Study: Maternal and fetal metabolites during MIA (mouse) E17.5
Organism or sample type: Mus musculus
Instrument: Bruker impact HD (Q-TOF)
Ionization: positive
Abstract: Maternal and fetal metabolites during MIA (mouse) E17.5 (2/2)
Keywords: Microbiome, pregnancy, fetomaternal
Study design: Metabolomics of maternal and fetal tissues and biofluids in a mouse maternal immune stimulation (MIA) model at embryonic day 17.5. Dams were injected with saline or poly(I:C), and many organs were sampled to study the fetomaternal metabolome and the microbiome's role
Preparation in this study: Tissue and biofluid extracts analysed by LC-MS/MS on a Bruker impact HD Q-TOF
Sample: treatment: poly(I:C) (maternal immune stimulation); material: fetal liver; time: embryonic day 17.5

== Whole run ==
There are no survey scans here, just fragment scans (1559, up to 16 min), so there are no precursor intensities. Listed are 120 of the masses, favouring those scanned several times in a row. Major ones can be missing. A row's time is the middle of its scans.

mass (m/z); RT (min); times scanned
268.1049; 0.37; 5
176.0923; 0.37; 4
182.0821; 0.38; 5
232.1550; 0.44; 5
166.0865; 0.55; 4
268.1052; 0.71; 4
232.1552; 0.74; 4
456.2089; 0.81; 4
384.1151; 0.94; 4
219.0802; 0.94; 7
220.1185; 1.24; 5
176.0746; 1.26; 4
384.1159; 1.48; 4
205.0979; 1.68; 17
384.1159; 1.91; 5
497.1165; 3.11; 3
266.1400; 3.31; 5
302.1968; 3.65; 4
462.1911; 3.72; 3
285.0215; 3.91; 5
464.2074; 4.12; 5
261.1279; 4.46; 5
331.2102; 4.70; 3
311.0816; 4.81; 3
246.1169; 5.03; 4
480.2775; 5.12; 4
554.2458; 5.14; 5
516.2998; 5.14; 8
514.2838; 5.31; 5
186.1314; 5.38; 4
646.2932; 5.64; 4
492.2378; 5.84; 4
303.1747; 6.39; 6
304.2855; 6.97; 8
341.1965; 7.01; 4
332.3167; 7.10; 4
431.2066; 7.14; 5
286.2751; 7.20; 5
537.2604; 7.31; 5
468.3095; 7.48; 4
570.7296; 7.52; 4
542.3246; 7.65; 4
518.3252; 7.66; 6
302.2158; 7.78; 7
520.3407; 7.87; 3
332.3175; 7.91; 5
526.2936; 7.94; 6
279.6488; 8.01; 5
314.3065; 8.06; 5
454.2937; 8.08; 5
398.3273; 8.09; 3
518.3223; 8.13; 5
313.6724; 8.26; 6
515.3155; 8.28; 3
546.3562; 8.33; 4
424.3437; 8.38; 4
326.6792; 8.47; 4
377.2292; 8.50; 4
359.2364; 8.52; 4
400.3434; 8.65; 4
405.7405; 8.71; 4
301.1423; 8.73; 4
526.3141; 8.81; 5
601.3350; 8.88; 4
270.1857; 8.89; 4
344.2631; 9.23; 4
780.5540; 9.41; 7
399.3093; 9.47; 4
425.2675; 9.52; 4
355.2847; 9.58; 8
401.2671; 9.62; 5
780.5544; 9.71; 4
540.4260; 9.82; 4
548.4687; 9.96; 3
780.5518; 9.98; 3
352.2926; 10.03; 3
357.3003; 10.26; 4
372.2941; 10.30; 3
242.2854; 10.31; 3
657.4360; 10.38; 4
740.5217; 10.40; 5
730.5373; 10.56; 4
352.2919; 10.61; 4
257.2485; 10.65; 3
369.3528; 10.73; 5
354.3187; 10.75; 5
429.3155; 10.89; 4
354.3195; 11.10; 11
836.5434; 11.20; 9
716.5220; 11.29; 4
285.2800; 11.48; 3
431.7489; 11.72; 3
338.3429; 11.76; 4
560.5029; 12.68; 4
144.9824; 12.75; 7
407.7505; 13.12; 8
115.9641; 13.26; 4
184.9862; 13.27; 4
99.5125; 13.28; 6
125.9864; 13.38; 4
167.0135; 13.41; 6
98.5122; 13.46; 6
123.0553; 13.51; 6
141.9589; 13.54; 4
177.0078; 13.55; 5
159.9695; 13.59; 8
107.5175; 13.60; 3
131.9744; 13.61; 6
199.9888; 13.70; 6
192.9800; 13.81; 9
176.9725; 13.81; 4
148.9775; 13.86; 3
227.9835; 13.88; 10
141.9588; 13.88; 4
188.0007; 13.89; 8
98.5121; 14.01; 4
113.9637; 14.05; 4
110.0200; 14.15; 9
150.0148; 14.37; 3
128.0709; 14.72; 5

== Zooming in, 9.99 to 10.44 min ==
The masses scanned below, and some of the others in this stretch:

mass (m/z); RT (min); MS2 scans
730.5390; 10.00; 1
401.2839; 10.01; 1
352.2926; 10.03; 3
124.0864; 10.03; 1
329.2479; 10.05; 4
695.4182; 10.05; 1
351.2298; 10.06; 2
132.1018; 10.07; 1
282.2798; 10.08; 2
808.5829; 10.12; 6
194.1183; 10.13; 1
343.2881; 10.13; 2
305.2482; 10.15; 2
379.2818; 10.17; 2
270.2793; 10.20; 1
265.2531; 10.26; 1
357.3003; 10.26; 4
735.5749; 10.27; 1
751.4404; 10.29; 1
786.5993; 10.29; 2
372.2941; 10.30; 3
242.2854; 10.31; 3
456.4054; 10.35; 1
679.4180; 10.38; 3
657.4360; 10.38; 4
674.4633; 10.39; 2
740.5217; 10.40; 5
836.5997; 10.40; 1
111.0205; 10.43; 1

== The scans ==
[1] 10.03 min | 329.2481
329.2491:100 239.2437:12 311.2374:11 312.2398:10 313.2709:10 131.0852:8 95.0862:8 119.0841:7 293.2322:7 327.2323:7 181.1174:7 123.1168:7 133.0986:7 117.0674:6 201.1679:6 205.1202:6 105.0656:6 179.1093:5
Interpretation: Ion formula C22H33O2+; adduct and structure open.

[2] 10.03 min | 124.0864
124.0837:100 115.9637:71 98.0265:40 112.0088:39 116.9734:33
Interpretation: Ion formula probably C6H10N3+. A better scan would help confirm this.

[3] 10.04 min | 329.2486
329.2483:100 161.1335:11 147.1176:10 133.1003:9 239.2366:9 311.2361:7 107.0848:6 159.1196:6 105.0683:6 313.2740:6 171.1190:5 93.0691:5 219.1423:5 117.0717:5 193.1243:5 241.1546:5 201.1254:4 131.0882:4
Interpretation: Ion formula C22H33O2+; adduct and structure open.

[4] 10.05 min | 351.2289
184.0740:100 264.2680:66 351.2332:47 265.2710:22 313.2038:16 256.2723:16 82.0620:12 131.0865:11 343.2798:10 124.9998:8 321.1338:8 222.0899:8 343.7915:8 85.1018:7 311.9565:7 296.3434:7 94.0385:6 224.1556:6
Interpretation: Low-mass fragments fit 131.0865 C10H11+, 85.1018 C6H13+.

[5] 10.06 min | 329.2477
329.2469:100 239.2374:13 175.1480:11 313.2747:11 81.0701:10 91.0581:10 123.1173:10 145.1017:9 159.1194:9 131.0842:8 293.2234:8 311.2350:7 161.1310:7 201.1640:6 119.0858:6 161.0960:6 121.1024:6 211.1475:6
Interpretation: Ion formula C22H33O2+; adduct and structure open.

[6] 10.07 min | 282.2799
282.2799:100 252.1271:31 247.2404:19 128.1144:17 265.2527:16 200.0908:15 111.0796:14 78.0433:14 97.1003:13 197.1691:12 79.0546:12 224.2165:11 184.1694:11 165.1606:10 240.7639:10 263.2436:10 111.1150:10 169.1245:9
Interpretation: Ion formula probably C18H36NO+.

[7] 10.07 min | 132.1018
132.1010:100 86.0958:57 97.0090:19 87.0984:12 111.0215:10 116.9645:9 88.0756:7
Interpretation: Tentatively Leucine, CC(C)CC(N)C(=O)O or a related isomer (C6H13NO2, [M+H]+). Class: Carboxylic acids and derivatives. A better scan would help confirm this.
Peaks:
86.0958 C5H12N+ (CH2O2 lost)
88.0756 C4H10NO+ (C2H4O lost)
132.1010 C6H14NO2+ precursor

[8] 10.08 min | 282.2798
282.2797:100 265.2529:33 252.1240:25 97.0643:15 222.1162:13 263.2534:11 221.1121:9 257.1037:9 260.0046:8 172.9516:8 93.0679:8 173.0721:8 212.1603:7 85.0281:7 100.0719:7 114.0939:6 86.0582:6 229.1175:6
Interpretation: Ion formula C18H36NO+; adduct and structure open.

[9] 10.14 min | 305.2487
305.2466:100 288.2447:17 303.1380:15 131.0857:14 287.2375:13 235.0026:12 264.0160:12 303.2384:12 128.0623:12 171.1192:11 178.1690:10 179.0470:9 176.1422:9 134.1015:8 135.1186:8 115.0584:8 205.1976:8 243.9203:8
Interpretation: Ion formula C20H33O2+; adduct and structure open.

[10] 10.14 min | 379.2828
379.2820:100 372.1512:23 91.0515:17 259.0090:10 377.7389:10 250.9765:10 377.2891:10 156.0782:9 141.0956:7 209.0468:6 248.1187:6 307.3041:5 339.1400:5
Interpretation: Ion formula C21H40NaO4+; adduct and structure open. This ion alone may not settle the call.

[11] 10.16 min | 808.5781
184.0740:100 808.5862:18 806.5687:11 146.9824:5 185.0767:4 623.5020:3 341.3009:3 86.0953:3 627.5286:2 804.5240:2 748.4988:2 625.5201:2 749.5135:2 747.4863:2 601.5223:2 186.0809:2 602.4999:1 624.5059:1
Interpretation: Probably PC 38:6, C46H80NO8P, as [M+H]+. What was isolated is the M+2 isotope of that ion.

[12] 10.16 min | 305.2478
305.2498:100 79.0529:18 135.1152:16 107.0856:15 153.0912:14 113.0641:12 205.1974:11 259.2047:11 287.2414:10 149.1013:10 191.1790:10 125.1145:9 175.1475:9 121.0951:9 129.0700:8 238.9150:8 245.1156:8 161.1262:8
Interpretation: Ion formula probably C20H33O2+.

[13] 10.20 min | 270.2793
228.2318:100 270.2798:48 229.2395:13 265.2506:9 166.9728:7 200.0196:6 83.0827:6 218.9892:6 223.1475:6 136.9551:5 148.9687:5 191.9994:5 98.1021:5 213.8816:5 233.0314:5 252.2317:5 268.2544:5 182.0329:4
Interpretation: Ion formula probably C17H36NO+.
Structure candidates for C17H35NO [M+H]+, most likely first:
0.08 N-(propan-2-yl)tetradecanamide, CCCCCCCCCCCCCC(=O)NC(C)C
0.05 12-methyl-N-propan-2-yltridecanamide, CC(C)CCCCCCCCCCC(=O)NC(C)C
0.87 other
Peaks:
228.2318 C14H30NO+ (C3H6 lost)
270.2798 C17H36NO+ precursor

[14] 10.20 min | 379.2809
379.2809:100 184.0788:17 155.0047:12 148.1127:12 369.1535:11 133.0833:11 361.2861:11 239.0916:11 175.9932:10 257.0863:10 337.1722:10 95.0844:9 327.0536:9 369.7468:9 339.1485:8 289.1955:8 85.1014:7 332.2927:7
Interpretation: Ion formula probably C21H40NaO4+. Possibly formed in the source.

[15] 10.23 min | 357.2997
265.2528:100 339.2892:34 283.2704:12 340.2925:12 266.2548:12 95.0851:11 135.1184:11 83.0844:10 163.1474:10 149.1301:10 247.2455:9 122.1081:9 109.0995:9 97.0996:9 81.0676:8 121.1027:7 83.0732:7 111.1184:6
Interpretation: Ion formula C21H41O4+; adduct and structure open. A better scan would help confirm this.
Peaks:
95.0851 C7H11+
265.2528 C18H33O+ (C3H8O3 lost)
339.2892 C21H39O3+ (H2O lost)

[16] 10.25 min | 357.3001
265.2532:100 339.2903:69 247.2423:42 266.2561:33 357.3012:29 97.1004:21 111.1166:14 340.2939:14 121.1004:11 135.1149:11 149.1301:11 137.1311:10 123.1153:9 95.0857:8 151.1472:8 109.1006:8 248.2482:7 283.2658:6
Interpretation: Ion formula C21H41O4+; adduct and structure open. A better scan would help confirm this.
Peaks:
95.0857 C7H11+
109.1006 C8H13+
111.1166 C8H15+
247.2423 C18H31+
265.2532 C18H33O+ (C3H8O3 lost)
339.2903 C21H39O3+ (H2O lost)
357.3012 C21H41O4+ precursor

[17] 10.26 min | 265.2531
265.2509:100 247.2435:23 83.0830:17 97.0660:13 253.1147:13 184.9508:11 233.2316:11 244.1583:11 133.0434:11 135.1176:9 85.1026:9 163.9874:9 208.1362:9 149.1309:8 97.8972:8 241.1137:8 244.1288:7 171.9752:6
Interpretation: Precursor loses H2O to 247.2435. Low-mass fragments fit 135.1176 C10H15+, 97.0660 C6H9O+.

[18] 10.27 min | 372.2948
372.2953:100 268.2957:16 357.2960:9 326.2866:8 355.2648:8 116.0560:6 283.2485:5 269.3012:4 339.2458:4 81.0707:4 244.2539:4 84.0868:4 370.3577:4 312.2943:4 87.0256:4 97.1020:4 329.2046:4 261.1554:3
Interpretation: Ion formula probably C21H42NO2S+. A better scan would help confirm this.

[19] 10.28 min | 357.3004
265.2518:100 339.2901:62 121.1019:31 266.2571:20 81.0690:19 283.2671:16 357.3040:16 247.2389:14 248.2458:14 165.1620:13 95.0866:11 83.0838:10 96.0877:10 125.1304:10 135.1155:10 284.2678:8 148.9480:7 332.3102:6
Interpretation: Ion formula C21H41O4+; adduct and structure open. A better scan would help confirm this.

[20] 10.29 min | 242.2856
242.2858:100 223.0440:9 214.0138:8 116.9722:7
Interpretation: Ion formula probably C16H36N+. A better scan would help confirm this.

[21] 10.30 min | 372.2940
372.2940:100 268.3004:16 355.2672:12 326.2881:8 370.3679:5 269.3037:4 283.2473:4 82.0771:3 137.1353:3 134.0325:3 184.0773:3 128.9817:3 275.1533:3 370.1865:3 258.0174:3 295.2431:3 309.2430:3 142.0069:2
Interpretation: Ion formula probably C21H42NO2S+.

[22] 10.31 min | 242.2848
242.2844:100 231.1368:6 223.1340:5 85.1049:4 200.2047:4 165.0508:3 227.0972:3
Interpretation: Ion formula probably C16H36N+.

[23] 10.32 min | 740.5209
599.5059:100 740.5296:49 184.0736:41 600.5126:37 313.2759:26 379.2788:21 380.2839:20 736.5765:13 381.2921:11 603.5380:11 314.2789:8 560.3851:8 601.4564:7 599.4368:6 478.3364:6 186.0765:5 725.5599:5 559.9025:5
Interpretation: Ion formula probably C41H75NO8P+. Class: Glycerophospholipids.
Peaks:
184.0736 C5H15NO4P+
313.2759 C19H37O3+
599.5059 C39H67O4+ (C2H8NO4P lost)
600.5126 C35H71NO4P+ (C6H4O4 lost)
603.5380 C39H71O4+ (C2H4NO4P lost)
740.5296 C41H75NO8P+ precursor

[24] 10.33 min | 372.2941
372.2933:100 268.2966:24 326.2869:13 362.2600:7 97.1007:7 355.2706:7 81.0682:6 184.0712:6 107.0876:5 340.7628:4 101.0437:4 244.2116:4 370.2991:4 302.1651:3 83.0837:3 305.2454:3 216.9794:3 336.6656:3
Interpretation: Ion formula probably C21H42NO2S+. A better scan would help confirm this.

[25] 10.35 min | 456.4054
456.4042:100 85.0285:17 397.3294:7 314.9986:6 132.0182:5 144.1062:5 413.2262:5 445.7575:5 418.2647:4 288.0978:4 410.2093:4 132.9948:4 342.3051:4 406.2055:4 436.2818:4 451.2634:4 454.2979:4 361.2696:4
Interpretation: Ion formula probably C27H54NO4+.

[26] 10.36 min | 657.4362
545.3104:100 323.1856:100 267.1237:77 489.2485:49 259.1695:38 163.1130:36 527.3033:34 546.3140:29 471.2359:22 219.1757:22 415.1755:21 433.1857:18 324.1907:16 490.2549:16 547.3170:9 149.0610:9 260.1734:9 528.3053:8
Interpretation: Tentatively CC(C)(C)c1cc(CCC(=O)OCC(CO)(CO)COC(=O)CCc2cc(C(C)(C)C)c(O)c(C(C)(C)C)c2)cc(C(C)(C)C)c1O or a related isomer (C39H60O8, [M+H]+). Class: Benzene and substituted derivatives.
Structure candidates for C39H60O8 [M+H]+, most likely first:
0.36 CC(C)(C)c1cc(CCC(=O)OCC(CO)(CO)COC(=O)CCc2cc(C(C)(C)C)c(O)c(C(C)(C)C)c2)cc(C(C)(C)C)c1O
0.04 CC(C)(C)c1cc(CCC(=O)OCC(C)(COC(=O)CCc2cc(C(C)(C)C)c(O)c(C(C)(C)C)c2)C(O)O)cc(C(C)(C)C)c1O
0.60 other
Peaks:
149.0610 C9H9O2+
163.1130 C11H15O+
219.1757 C15H23O+
259.1695 C17H23O2+
267.1237 C14H19O5+
323.1856 C18H27O5+
415.1755 C23H27O7+
433.1857 C23H29O8+
489.2485 C27H37O8+ (C12H24 lost)
490.2549 C27H38O8+•
527.3033 C31H43O7+ (C8H18O lost)
545.3104 C31H45O8+ (C8H16 lost)

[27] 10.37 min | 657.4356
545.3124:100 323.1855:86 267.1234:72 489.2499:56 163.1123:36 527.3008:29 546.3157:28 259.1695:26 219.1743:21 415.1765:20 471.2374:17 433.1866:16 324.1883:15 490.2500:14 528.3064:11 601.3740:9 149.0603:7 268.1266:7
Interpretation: Tentatively CC(C)(C)c1cc(CCC(=O)OCC(CO)(CO)COC(=O)CCc2cc(C(C)(C)C)c(O)c(C(C)(C)C)c2)cc(C(C)(C)C)c1O or a related isomer (C39H60O8, [M+H]+). Class: Benzene and substituted derivatives.
Structure candidates for C39H60O8 [M+H]+, most likely first:
0.36 CC(C)(C)c1cc(CCC(=O)OCC(CO)(CO)COC(=O)CCc2cc(C(C)(C)C)c(O)c(C(C)(C)C)c2)cc(C(C)(C)C)c1O
0.04 CC(C)(C)c1cc(CCC(=O)OCC(C)(COC(=O)CCc2cc(C(C)(C)C)c(O)c(C(C)(C)C)c2)C(O)O)cc(C(C)(C)C)c1O
0.60 other
Peaks:
149.0603 C9H9O2+
163.1123 C11H15O+
219.1743 C15H23O+
259.1695 C17H23O2+
267.1234 C14H19O5+
323.1855 C18H27O5+
415.1765 C23H27O7+
433.1866 C23H29O8+
471.2374 C27H35O7+ (C12H26O lost)
489.2499 C27H37O8+ (C12H24 lost)
527.3008 C31H43O7+ (C8H18O lost)
545.3124 C31H45O8+ (C8H16 lost)
601.3740 C35H53O8+ (C4H8 lost)

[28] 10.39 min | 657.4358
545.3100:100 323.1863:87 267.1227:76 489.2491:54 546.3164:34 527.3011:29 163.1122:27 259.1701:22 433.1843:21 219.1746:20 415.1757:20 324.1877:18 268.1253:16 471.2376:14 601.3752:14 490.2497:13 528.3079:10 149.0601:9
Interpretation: Tentatively CC(C)(C)c1cc(CCC(=O)OCC(CO)(CO)COC(=O)CCc2cc(C(C)(C)C)c(O)c(C(C)(C)C)c2)cc(C(C)(C)C)c1O or a related isomer (C39H60O8, [M+H]+). Class: Benzene and substituted derivatives.
Structure candidates for C39H60O8 [M+H]+, most likely first:
0.36 CC(C)(C)c1cc(CCC(=O)OCC(CO)(CO)COC(=O)CCc2cc(C(C)(C)C)c(O)c(C(C)(C)C)c2)cc(C(C)(C)C)c1O
0.04 CC(C)(C)c1cc(CCC(=O)OCC(C)(COC(=O)CCc2cc(C(C)(C)C)c(O)c(C(C)(C)C)c2)C(O)O)cc(C(C)(C)C)c1O
0.60 other
Peaks:
149.0601 C9H9O2+
163.1122 C11H15O+
219.1746 C15H23O+
259.1701 C17H23O2+
267.1227 C14H19O5+
323.1863 C18H27O5+
415.1757 C23H27O7+
471.2376 C27H35O7+ (C12H26O lost)
489.2491 C27H37O8+ (C12H24 lost)
527.3011 C31H43O7+ (C8H18O lost)
528.3079 C31H44O7+•
545.3100 C31H45O8+ (C8H16 lost)
601.3752 C35H53O8+ (C4H8 lost)

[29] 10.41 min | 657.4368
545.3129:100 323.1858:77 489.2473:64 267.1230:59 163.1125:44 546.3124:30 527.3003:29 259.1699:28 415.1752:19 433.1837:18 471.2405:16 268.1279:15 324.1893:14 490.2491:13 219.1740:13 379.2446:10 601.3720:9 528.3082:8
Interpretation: Tentatively CC(C)(C)c1cc(CCC(=O)OCC(CO)(CO)COC(=O)CCc2cc(C(C)(C)C)c(O)c(C(C)(C)C)c2)cc(C(C)(C)C)c1O or a related isomer (C39H60O8, [M+H]+). Class: Benzene and substituted derivatives.
Structure candidates for C39H60O8 [M+H]+, most likely first:
0.35 CC(C)(C)c1cc(CCC(=O)OCC(CO)(CO)COC(=O)CCc2cc(C(C)(C)C)c(O)c(C(C)(C)C)c2)cc(C(C)(C)C)c1O
0.04 CC(C)(C)c1cc(CCC(=O)OCC(C)(COC(=O)CCc2cc(C(C)(C)C)c(O)c(C(C)(C)C)c2)C(O)O)cc(C(C)(C)C)c1O
0.61 other
Peaks:
163.1125 C11H15O+
219.1740 C15H23O+
259.1699 C17H23O2+
267.1230 C14H19O5+
323.1858 C18H27O5+
415.1752 C23H27O7+
471.2405 C27H35O7+ (C12H26O lost)
489.2473 C27H37O8+ (C12H24 lost)
527.3003 C31H43O7+ (C8H18O lost)
545.3129 C31H45O8+ (C8H16 lost)
601.3720 C35H53O8+ (C4H8 lost)

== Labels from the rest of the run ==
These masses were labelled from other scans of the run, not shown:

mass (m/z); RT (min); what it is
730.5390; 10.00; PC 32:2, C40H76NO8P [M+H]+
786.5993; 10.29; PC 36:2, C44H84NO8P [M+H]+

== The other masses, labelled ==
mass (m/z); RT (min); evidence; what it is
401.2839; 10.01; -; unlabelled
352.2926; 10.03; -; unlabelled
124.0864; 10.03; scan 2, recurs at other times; tentatively C6H10N3+ (perhaps background, or a peak's tail)
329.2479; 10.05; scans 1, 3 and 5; probably C22H33O2+
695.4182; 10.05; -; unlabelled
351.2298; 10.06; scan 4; unlabelled
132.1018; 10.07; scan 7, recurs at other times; tentatively Leucine or an isomer, C6H13NO2 [M+H]+ (perhaps background, or a peak's tail)
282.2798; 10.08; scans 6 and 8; tentatively C18H36NO+
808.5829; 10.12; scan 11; perhaps an isotope peak of C46H81NO8P+
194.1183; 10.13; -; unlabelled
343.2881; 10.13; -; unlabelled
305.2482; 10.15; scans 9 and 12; probably C20H33O2+
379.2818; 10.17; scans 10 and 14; probably C21H40NaO4+
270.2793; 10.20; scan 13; tentatively C17H36NO+
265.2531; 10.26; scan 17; unlabelled
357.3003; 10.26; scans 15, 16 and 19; probably C21H41O4+
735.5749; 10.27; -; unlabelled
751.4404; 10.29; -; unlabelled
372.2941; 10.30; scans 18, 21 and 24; tentatively C21H42NO2S+
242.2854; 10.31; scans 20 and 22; tentatively C16H36N+
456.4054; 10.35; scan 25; tentatively C27H54NO4+
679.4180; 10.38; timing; probably [M+Na]+ of the molecule that gives 657.4360 (C39H60O8), usually a lab contaminant
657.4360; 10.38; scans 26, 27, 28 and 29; tentatively CC(C)(C)c1cc(CCC(=O)OCC(CO)(CO)COC(=O)CCc2cc(C(C)(C)C)c(O)c(C(C)(C)C)c2)cc(C(C)(C)C)c1O or an isomer, C39H60O8 [M+H]+, usually a lab contaminant
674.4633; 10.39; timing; probably [M+NH4]+ of the molecule that gives 657.4360 (C39H60O8), usually a lab contaminant
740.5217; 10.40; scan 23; tentatively C41H75NO8P+
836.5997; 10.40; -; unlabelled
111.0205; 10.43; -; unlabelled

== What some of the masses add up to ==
- At 10.38 min, 3 masses probably come from one molecule, tentatively CC(C)(C)c1cc(CCC(=O)OCC(CO)(CO)COC(=O)CCc2cc(C(C)(C)C)c(O)c(C(C)(C)C)c2)cc(C(C)(C)C)c1O or an isomer (C39H60O8), usually a lab contaminant: 657.4360 [M+H]+, 679.4180 [M+Na]+ and 674.4633 [M+NH4]+.